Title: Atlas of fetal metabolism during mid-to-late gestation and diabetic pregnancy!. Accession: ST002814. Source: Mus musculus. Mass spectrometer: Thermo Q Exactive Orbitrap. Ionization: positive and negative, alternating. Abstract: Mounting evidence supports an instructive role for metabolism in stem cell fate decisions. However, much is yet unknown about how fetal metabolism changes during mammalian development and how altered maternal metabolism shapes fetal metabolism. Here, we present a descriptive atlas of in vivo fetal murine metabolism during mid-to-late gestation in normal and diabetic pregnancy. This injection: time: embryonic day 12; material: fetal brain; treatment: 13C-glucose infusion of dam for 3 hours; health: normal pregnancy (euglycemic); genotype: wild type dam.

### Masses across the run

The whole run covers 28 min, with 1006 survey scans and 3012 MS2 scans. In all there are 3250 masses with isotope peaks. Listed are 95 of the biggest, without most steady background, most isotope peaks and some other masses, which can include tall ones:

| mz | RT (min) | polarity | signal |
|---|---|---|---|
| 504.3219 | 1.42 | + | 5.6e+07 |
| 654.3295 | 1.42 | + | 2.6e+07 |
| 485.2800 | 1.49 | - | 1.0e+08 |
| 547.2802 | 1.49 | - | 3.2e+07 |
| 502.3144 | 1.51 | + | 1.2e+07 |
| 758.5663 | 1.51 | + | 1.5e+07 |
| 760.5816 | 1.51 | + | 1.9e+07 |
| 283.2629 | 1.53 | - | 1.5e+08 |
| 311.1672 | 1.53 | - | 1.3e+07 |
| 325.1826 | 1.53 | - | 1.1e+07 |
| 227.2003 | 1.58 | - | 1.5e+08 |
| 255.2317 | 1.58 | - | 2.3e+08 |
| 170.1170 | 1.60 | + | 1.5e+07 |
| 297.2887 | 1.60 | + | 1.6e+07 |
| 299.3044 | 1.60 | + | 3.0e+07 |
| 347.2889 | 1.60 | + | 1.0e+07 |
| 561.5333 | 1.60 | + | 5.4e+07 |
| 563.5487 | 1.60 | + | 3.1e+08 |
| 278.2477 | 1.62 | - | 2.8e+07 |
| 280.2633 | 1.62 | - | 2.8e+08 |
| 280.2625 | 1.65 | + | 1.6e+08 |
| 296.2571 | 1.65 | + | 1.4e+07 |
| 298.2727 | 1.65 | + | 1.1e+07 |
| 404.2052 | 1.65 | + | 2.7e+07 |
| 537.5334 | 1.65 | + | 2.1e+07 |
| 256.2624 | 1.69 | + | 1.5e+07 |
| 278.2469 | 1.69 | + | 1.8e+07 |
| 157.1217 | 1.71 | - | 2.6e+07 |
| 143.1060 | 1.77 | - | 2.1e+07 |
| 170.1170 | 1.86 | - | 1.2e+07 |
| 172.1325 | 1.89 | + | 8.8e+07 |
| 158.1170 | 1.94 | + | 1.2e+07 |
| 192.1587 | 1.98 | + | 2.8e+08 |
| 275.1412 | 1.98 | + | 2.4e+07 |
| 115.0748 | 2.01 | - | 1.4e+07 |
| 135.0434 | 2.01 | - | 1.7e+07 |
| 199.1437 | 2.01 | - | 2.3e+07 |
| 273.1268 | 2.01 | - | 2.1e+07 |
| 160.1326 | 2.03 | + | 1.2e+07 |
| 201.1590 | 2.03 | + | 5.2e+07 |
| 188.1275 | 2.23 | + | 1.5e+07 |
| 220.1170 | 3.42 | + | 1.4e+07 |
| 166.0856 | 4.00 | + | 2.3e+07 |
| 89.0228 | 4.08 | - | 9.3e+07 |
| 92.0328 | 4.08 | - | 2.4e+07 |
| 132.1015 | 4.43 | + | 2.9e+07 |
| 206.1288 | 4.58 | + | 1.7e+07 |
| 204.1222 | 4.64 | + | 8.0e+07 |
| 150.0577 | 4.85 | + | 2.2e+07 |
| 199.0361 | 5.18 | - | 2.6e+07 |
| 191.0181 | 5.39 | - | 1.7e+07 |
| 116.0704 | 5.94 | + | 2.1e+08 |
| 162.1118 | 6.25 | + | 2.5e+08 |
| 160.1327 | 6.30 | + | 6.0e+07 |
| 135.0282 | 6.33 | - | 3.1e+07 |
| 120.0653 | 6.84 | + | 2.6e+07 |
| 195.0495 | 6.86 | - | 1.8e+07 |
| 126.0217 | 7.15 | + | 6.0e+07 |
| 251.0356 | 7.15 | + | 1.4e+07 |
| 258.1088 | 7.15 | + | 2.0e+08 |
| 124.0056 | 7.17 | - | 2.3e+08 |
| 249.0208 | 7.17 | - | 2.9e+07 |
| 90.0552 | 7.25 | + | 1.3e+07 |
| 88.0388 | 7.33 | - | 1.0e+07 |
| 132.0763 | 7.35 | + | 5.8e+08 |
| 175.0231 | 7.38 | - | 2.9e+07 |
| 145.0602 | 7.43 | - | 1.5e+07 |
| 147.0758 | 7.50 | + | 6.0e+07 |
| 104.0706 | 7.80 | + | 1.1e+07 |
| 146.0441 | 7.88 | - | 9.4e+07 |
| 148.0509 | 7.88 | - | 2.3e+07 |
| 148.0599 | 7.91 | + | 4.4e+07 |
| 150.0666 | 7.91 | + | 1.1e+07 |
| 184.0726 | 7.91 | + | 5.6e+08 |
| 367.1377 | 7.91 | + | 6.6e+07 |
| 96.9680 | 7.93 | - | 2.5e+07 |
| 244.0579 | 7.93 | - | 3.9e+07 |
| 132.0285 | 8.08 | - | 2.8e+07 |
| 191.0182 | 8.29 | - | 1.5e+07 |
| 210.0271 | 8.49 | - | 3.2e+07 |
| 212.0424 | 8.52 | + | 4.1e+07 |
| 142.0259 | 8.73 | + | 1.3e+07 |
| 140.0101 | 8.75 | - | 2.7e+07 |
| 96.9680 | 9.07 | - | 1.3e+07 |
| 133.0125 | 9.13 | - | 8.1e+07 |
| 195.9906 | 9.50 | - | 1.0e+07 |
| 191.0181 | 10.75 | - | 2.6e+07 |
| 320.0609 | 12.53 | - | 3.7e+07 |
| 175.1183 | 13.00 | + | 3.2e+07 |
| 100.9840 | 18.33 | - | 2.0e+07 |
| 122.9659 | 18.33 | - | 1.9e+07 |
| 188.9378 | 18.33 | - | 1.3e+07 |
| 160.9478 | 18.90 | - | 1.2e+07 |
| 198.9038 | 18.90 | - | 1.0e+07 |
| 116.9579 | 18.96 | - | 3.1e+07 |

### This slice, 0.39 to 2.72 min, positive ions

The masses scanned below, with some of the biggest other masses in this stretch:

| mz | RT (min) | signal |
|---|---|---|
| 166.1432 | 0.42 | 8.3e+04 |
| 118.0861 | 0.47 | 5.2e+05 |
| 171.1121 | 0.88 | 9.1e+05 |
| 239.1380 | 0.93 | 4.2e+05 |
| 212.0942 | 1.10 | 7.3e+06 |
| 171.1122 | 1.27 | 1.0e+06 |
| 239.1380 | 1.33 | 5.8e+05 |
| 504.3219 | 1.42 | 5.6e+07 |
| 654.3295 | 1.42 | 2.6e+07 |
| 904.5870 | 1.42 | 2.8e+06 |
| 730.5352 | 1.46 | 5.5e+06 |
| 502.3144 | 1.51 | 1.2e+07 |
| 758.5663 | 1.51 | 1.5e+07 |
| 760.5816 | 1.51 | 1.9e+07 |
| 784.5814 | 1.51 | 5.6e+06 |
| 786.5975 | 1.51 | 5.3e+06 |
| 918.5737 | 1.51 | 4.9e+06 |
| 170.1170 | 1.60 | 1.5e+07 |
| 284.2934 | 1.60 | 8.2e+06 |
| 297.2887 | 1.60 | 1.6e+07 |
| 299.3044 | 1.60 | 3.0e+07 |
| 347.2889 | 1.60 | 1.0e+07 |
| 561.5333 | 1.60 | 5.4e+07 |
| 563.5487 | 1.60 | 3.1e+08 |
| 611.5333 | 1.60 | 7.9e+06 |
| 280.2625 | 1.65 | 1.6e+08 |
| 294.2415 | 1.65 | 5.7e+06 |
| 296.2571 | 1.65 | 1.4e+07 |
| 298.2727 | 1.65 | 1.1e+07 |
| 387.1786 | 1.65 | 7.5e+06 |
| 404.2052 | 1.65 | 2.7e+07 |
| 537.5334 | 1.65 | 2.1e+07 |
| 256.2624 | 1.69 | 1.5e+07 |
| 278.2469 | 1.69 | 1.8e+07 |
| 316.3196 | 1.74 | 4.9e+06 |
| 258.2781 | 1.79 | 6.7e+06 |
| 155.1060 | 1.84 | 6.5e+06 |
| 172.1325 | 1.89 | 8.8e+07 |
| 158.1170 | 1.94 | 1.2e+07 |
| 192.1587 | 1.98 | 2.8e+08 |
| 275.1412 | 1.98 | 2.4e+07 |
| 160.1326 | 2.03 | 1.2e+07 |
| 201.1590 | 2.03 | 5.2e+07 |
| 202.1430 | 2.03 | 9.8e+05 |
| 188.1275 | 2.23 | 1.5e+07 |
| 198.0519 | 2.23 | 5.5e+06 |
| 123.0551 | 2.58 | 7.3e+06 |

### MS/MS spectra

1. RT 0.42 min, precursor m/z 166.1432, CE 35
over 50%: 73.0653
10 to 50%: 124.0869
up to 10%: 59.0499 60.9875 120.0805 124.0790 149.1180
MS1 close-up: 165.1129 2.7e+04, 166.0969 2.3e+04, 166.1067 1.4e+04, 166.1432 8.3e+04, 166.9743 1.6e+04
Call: C7H20NO3+; most likely C7H16O3 as [M+NH4]+. No structure assigned. Estimated probability 0.78. Class: Organooxygen compounds.
Assigned peaks:
  m/z 59.0499 C3H7O+
  m/z 73.0653 C4H9O+
  m/z 149.1180 C7H17O3+ loss of NH3

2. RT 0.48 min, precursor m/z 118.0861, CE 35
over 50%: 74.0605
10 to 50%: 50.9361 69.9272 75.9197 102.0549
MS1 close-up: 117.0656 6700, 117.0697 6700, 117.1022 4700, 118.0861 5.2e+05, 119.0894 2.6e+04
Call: Composition C5H12NO2+; not identified further. Estimated probability 1.00.
Assigned peaks:
  m/z 74.0605 C3H8NO+ loss of C2H4O
  m/z 102.0549 C4H8NO2+ loss of CH4

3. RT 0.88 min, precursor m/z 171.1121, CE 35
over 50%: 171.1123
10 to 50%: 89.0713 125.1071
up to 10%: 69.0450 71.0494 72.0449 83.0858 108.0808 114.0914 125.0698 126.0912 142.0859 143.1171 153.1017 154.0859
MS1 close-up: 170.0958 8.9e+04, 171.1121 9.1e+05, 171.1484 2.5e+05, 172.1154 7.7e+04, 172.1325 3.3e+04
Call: Composition C8H15N2O2+; not identified further. Estimated probability 0.99.
Assigned peaks:
  m/z 72.0449 C3H6NO+ loss of C5H9NO
  m/z 83.0858 C6H11+ loss of C2H4N2O2
  m/z 89.0713 C3H9N2O+ loss of C5H6O
  m/z 108.0808 C7H10N+ loss of CH5NO2
  m/z 114.0914 C6H12NO+ loss of C2H3NO
  m/z 125.1071 C7H13N2+ loss of CH2O2
  m/z 126.0912 C7H12NO+ loss of CH3NO
  m/z 142.0859 C7H12NO2+ loss of CH3N
  m/z 153.1017 C8H13N2O+ loss of H2O
  m/z 154.0859 C8H12NO2+ loss of NH3
  m/z 171.1123 C8H15N2O2+ (precursor)
Possible structures for C8H14N2O2 [M+H]+ (probability):
  1,5-diazecane-2,6-dione, O=C1CCCCNC(=O)CCN1: 0.10
  not listed: 0.90

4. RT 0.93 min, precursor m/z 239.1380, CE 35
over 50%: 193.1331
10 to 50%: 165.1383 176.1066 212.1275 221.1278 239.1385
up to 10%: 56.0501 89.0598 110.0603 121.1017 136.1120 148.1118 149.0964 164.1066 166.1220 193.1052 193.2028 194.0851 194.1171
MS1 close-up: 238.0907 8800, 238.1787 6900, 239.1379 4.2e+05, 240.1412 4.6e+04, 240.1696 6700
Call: Composition C12H19N2O3+; not identified further. Estimated probability 0.98. Class: Carboxylic acids and derivatives.
Assigned peaks:
  m/z 56.0501 C3H6N+ loss of C9H13NO3
  m/z 148.1118 C10H14N+ loss of C2H5NO3
  m/z 164.1066 C10H14NO+ loss of C2H5NO2
  m/z 165.1383 C10H17N2+ loss of C2H2O3
  m/z 166.1220 C10H16NO+ loss of C2H3NO2
  m/z 176.1066 C11H14NO+ loss of CH5NO2
  m/z 193.1331 C11H17N2O+ loss of CH2O2
  m/z 194.1171 C11H16NO2+ loss of CH3NO
  m/z 212.1275 C11H18NO3+ loss of HCN
  m/z 221.1278 C12H17N2O2+ loss of H2O
  m/z 239.1385 C12H19N2O3+ (precursor)

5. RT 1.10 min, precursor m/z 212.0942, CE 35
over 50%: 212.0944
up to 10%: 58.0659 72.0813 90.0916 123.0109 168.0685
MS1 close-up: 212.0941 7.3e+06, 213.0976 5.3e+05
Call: Composition C7H18NO4S+; not identified further. Estimated probability 1.00. Class: Organic sulfonic acids and derivatives.
Assigned peaks:
  m/z 58.0659 C3H8N+ loss of C4H10O4S
  m/z 72.0813 C4H10N+ loss of C3H8O4S
  m/z 90.0916 C4H12NO+ loss of C3H6O3S
  m/z 123.0109 C3H7O3S+ loss of C4H11NO
  m/z 168.0685 C5H14NO3S+ loss of C2H4O
  m/z 212.0944 C7H18NO4S+ (precursor)

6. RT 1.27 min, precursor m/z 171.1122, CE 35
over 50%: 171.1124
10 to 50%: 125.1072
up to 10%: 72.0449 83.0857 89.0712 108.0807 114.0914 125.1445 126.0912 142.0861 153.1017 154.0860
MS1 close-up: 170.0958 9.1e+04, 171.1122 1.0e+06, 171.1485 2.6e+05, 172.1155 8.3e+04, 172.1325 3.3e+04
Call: Composition C8H15N2O2+; not identified further. Estimated probability 0.99.
Assigned peaks:
  m/z 72.0449 C3H6NO+ loss of C5H9NO
  m/z 83.0857 C6H11+ loss of C2H4N2O2
  m/z 89.0712 C3H9N2O+ loss of C5H6O
  m/z 108.0807 C7H10N+ loss of CH5NO2
  m/z 114.0914 C6H12NO+ loss of C2H3NO
  m/z 125.1072 C7H13N2+ loss of CH2O2
  m/z 126.0912 C7H12NO+ loss of CH3NO
  m/z 142.0861 C7H12NO2+ loss of CH3N
  m/z 153.1017 C8H13N2O+ loss of H2O
  m/z 154.0860 C8H12NO2+ loss of NH3
  m/z 171.1124 C8H15N2O2+ (precursor)
Possible structures for C8H14N2O2 [M+H]+ (probability):
  1,5-diazecane-2,6-dione, O=C1CCCCNC(=O)CCN1: 0.10
  not listed: 0.90

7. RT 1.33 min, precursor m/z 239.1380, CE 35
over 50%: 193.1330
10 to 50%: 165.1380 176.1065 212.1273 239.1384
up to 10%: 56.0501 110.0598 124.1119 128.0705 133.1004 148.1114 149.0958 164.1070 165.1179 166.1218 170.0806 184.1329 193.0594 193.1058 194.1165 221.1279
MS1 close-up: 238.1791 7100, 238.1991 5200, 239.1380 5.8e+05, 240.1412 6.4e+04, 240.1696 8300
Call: Composition C12H19N2O3+; not identified further. Estimated probability 0.98. Class: Carboxylic acids and derivatives.
Assigned peaks:
  m/z 148.1114 C10H14N+ loss of C2H5NO3
  m/z 164.1070 C10H14NO+ loss of C2H5NO2
  m/z 165.1380 C10H17N2+ loss of C2H2O3
  m/z 166.1218 C10H16NO+ loss of C2H3NO2
  m/z 176.1065 C11H14NO+ loss of CH5NO2
  m/z 193.1330 C11H17N2O+ loss of CH2O2
  m/z 194.1165 C11H16NO2+ loss of CH3NO
  m/z 212.1273 C11H18NO3+ loss of HCN
  m/z 221.1279 C12H17N2O2+ loss of H2O
  m/z 239.1384 C12H19N2O3+ (precursor)
Possible structures for C12H18N2O3 [M+H]+ (probability):
  O=C(O)C1C2CNCC(C2)C2CCCC(=O)N21: 0.04
  2-amino-6-(2-formyl-5-methylpyrrol-1-yl)hexanoic acid, Cc1ccc(C=O)n1CCCCC(N)C(=O)O (in silico): 0.04
  O=C(O)C1CC2(CN1)CC1(CCCC1)NC2=O: 0.03
  not listed: 0.89

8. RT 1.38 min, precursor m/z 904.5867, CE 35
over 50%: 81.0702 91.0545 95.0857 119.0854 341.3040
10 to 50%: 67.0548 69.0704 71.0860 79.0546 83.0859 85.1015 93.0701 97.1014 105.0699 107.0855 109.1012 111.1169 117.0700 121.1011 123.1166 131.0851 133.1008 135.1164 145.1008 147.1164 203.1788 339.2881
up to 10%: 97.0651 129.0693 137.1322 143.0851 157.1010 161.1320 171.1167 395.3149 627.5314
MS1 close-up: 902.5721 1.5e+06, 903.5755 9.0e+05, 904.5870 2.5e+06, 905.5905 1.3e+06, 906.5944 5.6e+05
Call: Likely the lipid PI 38:4 (C47H83O13P, [M+NH4]+). Estimated probability 0.72.
Assigned peaks:
  m/z 67.0548 C5H7+
  m/z 69.0704 C5H9+
  m/z 71.0860 C5H11+
  m/z 79.0546 C6H7+
  m/z 81.0702 C6H9+
  m/z 83.0859 C6H11+
  m/z 85.1015 C6H13+
  m/z 91.0545 C7H7+
  m/z 93.0701 C7H9+
  m/z 95.0857 C7H11+
  m/z 97.0651 C6H9O+
  m/z 97.1014 C7H13+
  m/z 105.0699 C8H9+
  m/z 107.0855 C8H11+
  m/z 109.1012 C8H13+
  m/z 111.1169 C8H15+
  m/z 117.0700 C9H9+
  m/z 119.0854 C9H11+
  m/z 121.1011 C9H13+
  m/z 123.1166 C9H15+
  m/z 129.0693 C10H9+
  m/z 131.0851 C10H11+
  m/z 133.1008 C10H13+
  m/z 135.1164 C10H15+
  m/z 137.1322 C10H17+
  m/z 143.0851 C11H11+
  m/z 145.1008 C11H13+
  m/z 147.1164 C11H15+
  m/z 157.1010 C12H13+
  m/z 161.1320 C12H17+
  m/z 171.1167 C13H15+
  m/z 203.1788 C15H23+
  m/z 339.2881 C21H39O3+
  m/z 341.3040 C21H41O3+
  m/z 395.3149 C24H43O4+
  m/z 627.5314 C41H71O4+

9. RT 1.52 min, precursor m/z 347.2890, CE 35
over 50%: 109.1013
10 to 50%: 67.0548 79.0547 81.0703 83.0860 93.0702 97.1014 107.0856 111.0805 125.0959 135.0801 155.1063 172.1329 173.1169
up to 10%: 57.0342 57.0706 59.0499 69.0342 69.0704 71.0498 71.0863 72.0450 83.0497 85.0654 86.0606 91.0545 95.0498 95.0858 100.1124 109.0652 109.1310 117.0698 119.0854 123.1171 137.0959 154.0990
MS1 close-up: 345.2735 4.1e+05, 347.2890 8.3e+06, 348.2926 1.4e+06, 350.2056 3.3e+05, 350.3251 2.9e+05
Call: Ion formula probably C18H39N2O4+. Estimated probability 0.56.
Assigned peaks:
  m/z 67.0548 C5H7+
  m/z 69.0704 C5H9+
  m/z 79.0547 C6H7+
  m/z 81.0703 C6H9+
  m/z 83.0860 C6H11+
  m/z 91.0545 C7H7+
  m/z 93.0702 C7H9+
  m/z 95.0858 C7H11+
  m/z 97.1014 C7H13+
  m/z 107.0856 C8H11+
  m/z 109.0652 C7H9O+
  m/z 109.1013 C8H13+
  m/z 111.0805 C7H11O+
  m/z 117.0698 C9H9+
  m/z 119.0854 C9H11+
  m/z 125.0959 C8H13O+
  m/z 135.0801 C9H11O+
  m/z 137.0959 C9H13O+
  m/z 155.1063 C9H15O2+
  m/z 172.1329 C9H18NO2+ loss of C9H21NO2
  m/z 173.1169 C9H17O3+ loss of C9H22N2O

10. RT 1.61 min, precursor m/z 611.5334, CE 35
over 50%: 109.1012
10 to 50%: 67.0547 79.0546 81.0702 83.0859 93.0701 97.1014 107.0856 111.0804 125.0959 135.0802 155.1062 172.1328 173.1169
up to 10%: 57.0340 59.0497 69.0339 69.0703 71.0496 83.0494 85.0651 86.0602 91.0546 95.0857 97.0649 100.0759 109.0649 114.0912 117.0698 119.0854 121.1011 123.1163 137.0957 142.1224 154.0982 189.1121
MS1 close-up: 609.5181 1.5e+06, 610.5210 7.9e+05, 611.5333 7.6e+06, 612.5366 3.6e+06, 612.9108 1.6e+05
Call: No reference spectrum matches. Tentative formulas, best first: C36H71N2O5+, score 0.78. Under C36H71N2O5+: fragments: 173.1169 C9H17O3+, 172.1328 C9H18NO2+, 155.1062 C9H15O2+, 137.0957 C9H13O+, 135.0802 C9H11O+, 125.0959 C8H13O+, 119.0854 C9H11+, 117.0698 C9H9+, 111.0804 C7H11O+, 109.1012 C8H13+, 109.0649 C7H9O+, 107.0856 C8H11+, 97.1014 C7H13+, 95.0857 C7H11+, 93.0701 C7H9+, 91.0546 C7H7+, 83.0859 C6H11+, 81.0702 C6H9+, 79.0546 C6H7+, 69.0703 C5H9+, 67.0547 C5H7+.

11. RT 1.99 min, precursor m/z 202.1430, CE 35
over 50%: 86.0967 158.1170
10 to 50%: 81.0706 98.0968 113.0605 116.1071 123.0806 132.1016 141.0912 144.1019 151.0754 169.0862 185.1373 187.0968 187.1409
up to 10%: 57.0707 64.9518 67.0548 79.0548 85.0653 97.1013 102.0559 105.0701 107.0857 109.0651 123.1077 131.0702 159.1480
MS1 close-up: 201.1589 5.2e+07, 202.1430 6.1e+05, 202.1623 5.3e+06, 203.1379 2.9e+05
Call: Ion formula probably C10H20NO3+. Estimated probability 0.73. The spectrum may be mixed.
Assigned peaks:
  m/z 57.0707 C4H9+ loss of C6H11NO3
  m/z 67.0548 C5H7+ loss of C5H13NO3
  m/z 79.0548 C6H7+
  m/z 81.0706 C6H9+ loss of C4H11NO3
  m/z 85.0653 C5H9O+ loss of C5H11NO2
  m/z 86.0967 C5H12N+ loss of C5H8O3
  m/z 97.1013 C7H13+ loss of C3H7NO3
  m/z 98.0968 C6H12N+ loss of C4H8O3
  m/z 102.0559 C4H8NO2+ loss of C6H12O
  m/z 105.0701 C8H9+
  m/z 107.0857 C8H11+
  m/z 109.0651 C7H9O+
  m/z 113.0605 C6H9O2+ loss of C4H11NO
  m/z 116.1071 C6H14NO+ loss of C4H6O2
  m/z 123.0806 C8H11O+
  m/z 131.0702 C6H11O3+ loss of C4H9N
  m/z 132.1016 C6H14NO2+ loss of C4H6O
  m/z 141.0912 C8H13O2+ loss of C2H7NO
  m/z 144.1019 C7H14NO2+ loss of C3H6O
  m/z 158.1170 C8H16NO2+ loss of C2H4O

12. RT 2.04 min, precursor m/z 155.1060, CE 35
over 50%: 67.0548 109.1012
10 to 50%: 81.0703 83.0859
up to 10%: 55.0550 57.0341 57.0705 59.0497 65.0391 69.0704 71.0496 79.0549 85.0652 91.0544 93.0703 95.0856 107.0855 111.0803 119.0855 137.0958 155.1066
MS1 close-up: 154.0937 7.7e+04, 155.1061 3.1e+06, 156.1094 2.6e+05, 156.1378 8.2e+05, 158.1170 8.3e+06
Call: C9H15O2+; most likely C9H14O2 as [M+H]+. No structure assigned. Estimated probability 0.90.
Assigned peaks:
  m/z 67.0548 C5H7+ loss of C4H8O2
  m/z 81.0703 C6H9+ loss of C3H6O2
  m/z 83.0859 C6H11+ loss of C3H4O2
  m/z 91.0544 C7H7+
  m/z 95.0856 C7H11+ loss of C2H4O2
  m/z 109.1012 C8H13+ loss of CH2O2
  m/z 111.0803 C7H11O+ loss of C2H4O
  m/z 155.1066 C9H15O2+ (precursor)

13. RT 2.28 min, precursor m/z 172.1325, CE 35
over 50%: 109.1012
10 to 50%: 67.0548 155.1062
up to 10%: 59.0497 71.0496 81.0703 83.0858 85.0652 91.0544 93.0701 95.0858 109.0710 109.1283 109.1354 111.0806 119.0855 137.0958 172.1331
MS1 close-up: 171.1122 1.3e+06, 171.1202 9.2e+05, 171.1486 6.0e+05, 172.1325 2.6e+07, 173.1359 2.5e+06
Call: This mass peaks at the same time as that of scan 12, and together they fit one molecule, C9H14O2, as [M+H]+ there and [M+NH4]+ here. So this ion is probably C9H18NO2+.
Assigned peaks:
  m/z 67.0548 C5H7+ loss of C4H11NO2
  m/z 83.0858 C6H11+ loss of C3H7NO2
  m/z 95.0858 C7H11+ loss of C2H7NO2
  m/z 109.1012 C8H13+ loss of CH5NO2
  m/z 119.0855 C9H11+ loss of 2 H2O + NH3
  m/z 137.0958 C9H13O+ loss of H2O + NH3
  m/z 155.1062 C9H15O2+ loss of NH3
  m/z 172.1331 C9H18NO2+ (precursor)

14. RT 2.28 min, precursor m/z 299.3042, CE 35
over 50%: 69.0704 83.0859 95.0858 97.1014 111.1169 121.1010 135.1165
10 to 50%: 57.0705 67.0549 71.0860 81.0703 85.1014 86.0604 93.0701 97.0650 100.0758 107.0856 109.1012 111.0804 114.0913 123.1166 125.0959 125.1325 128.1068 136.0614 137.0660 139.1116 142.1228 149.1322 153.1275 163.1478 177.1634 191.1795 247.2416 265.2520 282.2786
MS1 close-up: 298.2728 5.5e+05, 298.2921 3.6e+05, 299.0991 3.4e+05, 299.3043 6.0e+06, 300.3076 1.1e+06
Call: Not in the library, but it fragments like FA 18:1 amide offset by +17.0265 = +H3N. Ion formula C18H39N2O+. Suggests ammonia added, most simply the ammonium adduct of the same compound.
Assigned peaks:
  m/z 57.0705 C4H9+
  m/z 67.0549 C5H7+
  m/z 69.0704 C5H9+
  m/z 71.0860 C5H11+
  m/z 81.0703 C6H9+
  m/z 83.0859 C6H11+
  m/z 85.1014 C6H13+
  m/z 86.0604 C4H8NO+
  m/z 93.0701 C7H9+
  m/z 95.0858 C7H11+
  m/z 97.0650 C6H9O+
  m/z 97.1014 C7H13+
  m/z 100.0758 C5H10NO+ loss of C13H29N
  m/z 107.0856 C8H11+
  m/z 109.1012 C8H13+
  m/z 111.0804 C7H11O+
  m/z 111.1169 C8H15+ loss of C10H24N2O
  m/z 114.0913 C6H12NO+ loss of C12H27N
  m/z 121.1010 C9H13+
  m/z 123.1166 C9H15+
  m/z 125.0959 C8H13O+
  m/z 125.1325 C9H17+ loss of C9H22N2O
  m/z 128.1068 C7H14NO+ loss of C11H25N
  m/z 135.1165 C10H15+
  m/z 139.1116 C9H15O+
  m/z 142.1228 C8H16NO+ loss of C10H23N
  m/z 149.1322 C11H17+
  m/z 153.1275 C10H17O+
  m/z 163.1478 C12H19+
  m/z 282.2786 C18H36NO+ loss of NH3

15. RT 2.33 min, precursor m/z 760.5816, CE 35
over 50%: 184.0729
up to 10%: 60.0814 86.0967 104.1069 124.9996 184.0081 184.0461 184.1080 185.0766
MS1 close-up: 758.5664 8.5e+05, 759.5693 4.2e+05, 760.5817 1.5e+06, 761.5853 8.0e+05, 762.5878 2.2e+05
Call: Level 3: PC 34:1 | C42H82NO8P | [M+H]+.
Assigned peaks:
  m/z 86.0967 C5H12N+
  m/z 184.0729 C5H15NO4P+

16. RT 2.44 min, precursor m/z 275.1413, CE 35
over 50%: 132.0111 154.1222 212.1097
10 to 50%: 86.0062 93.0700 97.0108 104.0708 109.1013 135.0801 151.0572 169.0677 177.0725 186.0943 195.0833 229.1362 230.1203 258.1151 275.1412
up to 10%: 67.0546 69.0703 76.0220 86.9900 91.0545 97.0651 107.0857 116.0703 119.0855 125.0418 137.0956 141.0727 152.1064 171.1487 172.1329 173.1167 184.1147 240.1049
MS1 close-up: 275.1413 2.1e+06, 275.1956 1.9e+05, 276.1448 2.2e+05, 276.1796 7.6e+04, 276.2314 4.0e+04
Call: C12H23N2O3S+; most likely C12H22N2O3S as [M+H]+. No structure assigned. Estimated probability 0.81. Class: Carboxylic acids and derivatives.
Assigned peaks:
  m/z 76.0220 C2H6NS+ loss of C10H17NO3
  m/z 86.0062 C3H4NS+ loss of C9H19NO3
  m/z 93.0700 C7H9+ loss of C5H14N2O3S
  m/z 97.0108 C5H5S+ loss of C7H18N2O3
  m/z 97.0651 C6H9O+ loss of C6H14N2O2S
  m/z 104.0708 C4H10NO2+ loss of C8H13NOS
  m/z 107.0857 C8H11+ loss of C4H12N2O3S
  m/z 109.1013 C8H13+ loss of C4H10N2O3S
  m/z 132.0111 C4H6NO2S+ loss of C8H17NO
  m/z 135.0801 C9H11O+
  m/z 137.0956 C9H13O+ loss of C3H10N2O2S
  m/z 141.0727 C8H13S+ loss of C4H10N2O3
  m/z 151.0572 C9H11S+
  m/z 152.1064 C9H14NO+ loss of C3H9NO2S
  m/z 154.1222 C9H16NO+ loss of C3H7NO2S
  m/z 169.0677 C9H13OS+ loss of C3H10N2O2
  m/z 171.1487 C9H19N2O+ loss of C3H4O2S
  m/z 173.1167 C9H17O3+ loss of C3H6N2S
  m/z 177.0725 C11H13S+
  m/z 186.0943 C9H16NOS+ loss of C3H7NO2
  m/z 195.0833 C11H15OS+
  m/z 212.1097 C11H18NOS+ loss of CH5NO2
  m/z 229.1362 C11H21N2OS+ loss of CH2O2
  m/z 230.1203 C11H20NO2S+ loss of CH3NO
  m/z 258.1151 C12H20NO3S+ loss of NH3
  m/z 275.1412 C12H23N2O3S+ (precursor)
Possible structures for C12H22N2O3S [M+H]+ (probability):
  NC(=O)CCCCCCCC1NC(C(=O)O)CS1 (in silico): 0.13
  not listed: 0.87

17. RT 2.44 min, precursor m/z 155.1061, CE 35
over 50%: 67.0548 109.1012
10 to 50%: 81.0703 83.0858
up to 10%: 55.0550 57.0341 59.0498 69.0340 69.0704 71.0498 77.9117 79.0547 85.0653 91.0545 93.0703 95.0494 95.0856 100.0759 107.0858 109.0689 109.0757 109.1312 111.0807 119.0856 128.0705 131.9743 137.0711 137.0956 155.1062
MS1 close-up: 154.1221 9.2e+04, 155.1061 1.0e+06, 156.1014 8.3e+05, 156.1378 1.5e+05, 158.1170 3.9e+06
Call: C9H15O2+; most likely C9H14O2 as [M+H]+. No structure assigned. Estimated probability 0.87.
Assigned peaks:
  m/z 59.0498 C3H7O+ loss of C6H8O
  m/z 67.0548 C5H7+ loss of C4H8O2
  m/z 81.0703 C6H9+ loss of C3H6O2
  m/z 83.0858 C6H11+ loss of C3H4O2
  m/z 91.0545 C7H7+
  m/z 95.0856 C7H11+ loss of C2H4O2
  m/z 109.1012 C8H13+ loss of CH2O2
  m/z 155.1062 C9H15O2+ (precursor)

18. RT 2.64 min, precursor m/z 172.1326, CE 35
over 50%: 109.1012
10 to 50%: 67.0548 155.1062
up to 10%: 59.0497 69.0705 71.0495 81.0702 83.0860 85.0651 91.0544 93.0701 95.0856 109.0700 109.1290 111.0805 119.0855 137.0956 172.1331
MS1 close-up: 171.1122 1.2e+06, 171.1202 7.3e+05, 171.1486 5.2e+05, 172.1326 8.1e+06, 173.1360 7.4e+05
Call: This mass peaks at the same time as that of scan 12, and the two masses fit one molecule, C9H14O2, as [M+H]+ there and [M+NH4]+ here. So this ion is probably C9H18NO2+.
Assigned peaks:
  m/z 67.0548 C5H7+ loss of C4H11NO2
  m/z 81.0702 C6H9+ loss of C3H9NO2
  m/z 83.0860 C6H11+ loss of C3H7NO2
  m/z 95.0856 C7H11+ loss of C2H7NO2
  m/z 109.1012 C8H13+ loss of CH5NO2
  m/z 119.0855 C9H11+ loss of 2 H2O + NH3
  m/z 137.0956 C9H13O+ loss of H2O + NH3
  m/z 155.1062 C9H15O2+ loss of NH3
  m/z 172.1331 C9H18NO2+ (precursor)

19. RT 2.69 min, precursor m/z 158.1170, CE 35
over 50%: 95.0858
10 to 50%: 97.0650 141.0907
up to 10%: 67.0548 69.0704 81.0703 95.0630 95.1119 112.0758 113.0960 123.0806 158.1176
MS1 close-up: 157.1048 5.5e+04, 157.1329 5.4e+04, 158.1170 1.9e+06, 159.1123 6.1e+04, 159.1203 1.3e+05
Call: Composition C8H16NO2+; not identified further. Estimated probability 1.00.
Assigned peaks:
  m/z 95.0858 C7H11+ loss of CH5NO2
  m/z 97.0650 C6H9O+ loss of C2H7NO
  m/z 123.0806 C8H11O+ loss of H2O + NH3
  m/z 141.0907 C8H13O2+ loss of NH3
  m/z 158.1176 C8H16NO2+ (precursor)

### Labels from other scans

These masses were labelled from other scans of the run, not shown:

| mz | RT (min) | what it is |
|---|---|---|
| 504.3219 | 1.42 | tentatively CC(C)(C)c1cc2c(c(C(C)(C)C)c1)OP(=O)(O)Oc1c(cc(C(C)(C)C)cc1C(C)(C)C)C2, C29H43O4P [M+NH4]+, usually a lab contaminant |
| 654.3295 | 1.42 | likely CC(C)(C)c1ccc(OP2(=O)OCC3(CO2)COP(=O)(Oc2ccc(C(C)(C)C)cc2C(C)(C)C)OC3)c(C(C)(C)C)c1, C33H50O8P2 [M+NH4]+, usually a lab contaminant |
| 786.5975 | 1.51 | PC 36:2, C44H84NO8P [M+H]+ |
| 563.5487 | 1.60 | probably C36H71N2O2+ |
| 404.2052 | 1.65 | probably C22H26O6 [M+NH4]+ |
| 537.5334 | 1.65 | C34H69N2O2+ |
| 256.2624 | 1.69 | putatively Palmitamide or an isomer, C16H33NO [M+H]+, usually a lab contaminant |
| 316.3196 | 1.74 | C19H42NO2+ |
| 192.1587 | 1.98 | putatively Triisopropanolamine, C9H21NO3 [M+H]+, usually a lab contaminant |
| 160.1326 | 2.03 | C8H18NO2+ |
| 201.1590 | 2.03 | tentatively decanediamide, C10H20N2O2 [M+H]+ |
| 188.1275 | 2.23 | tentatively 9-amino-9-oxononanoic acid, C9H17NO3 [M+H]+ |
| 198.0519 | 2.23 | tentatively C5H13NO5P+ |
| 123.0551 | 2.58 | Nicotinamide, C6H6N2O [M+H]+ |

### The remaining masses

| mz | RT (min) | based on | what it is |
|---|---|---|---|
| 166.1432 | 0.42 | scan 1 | probably C7H16O3 [M+NH4]+ |
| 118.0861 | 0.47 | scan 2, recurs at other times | C5H12NO2+ (perhaps background, or a peak's tail) |
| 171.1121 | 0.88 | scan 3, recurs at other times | C8H15N2O2+ (perhaps background, or a peak's tail) |
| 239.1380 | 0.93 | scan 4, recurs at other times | C12H19N2O3+ (perhaps background, or a peak's tail) |
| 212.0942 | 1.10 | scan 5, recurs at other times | C7H18NO4S+ (perhaps background, or a peak's tail) |
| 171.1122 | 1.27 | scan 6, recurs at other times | C8H15N2O2+ (perhaps background, or a peak's tail) |
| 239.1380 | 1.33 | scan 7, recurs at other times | C12H19N2O3+ (perhaps background, or a peak's tail) |
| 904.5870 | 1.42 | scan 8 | likely PI 38:4, C47H83O13P [M+NH4]+ |
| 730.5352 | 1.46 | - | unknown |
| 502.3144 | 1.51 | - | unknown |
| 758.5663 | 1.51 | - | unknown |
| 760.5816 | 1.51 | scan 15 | PC 34:1, C42H82NO8P [M+H]+ |
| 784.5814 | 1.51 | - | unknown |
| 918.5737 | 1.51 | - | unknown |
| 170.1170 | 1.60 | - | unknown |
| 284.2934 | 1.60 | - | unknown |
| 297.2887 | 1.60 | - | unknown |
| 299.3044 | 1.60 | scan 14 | C18H39N2O+ |
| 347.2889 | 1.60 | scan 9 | tentatively C18H39N2O4+ |
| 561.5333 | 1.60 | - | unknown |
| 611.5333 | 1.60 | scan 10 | unknown |
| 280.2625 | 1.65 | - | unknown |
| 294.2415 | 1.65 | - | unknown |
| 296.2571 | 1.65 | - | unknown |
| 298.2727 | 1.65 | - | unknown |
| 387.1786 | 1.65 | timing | probably [M+H]+ of the molecule that gives 404.2052 (C22H26O6) |
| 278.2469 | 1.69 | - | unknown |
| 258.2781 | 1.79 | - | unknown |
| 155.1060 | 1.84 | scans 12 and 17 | probably C9H14O2 [M+H]+ |
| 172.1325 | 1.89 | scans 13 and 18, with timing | probably [M+NH4]+ of the molecule that gives 155.1060 (C9H14O2) |
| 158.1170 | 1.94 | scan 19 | C8H16NO2+ |
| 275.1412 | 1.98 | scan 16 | probably C12H22N2O3S [M+H]+ |
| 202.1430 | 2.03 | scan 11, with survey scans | probably an isotope peak of 200.1444, and not the ion that its scan alone suggests |

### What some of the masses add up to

- At 1.65 min, 2 masses probably come from one molecule, C22H26O6: 404.2052 [M+NH4]+ and 387.1786 [M+H]+.
- At 1.84 min, 2 masses probably come from one molecule, C9H14O2: 155.1060 [M+H]+ and 172.1325 [M+NH4]+.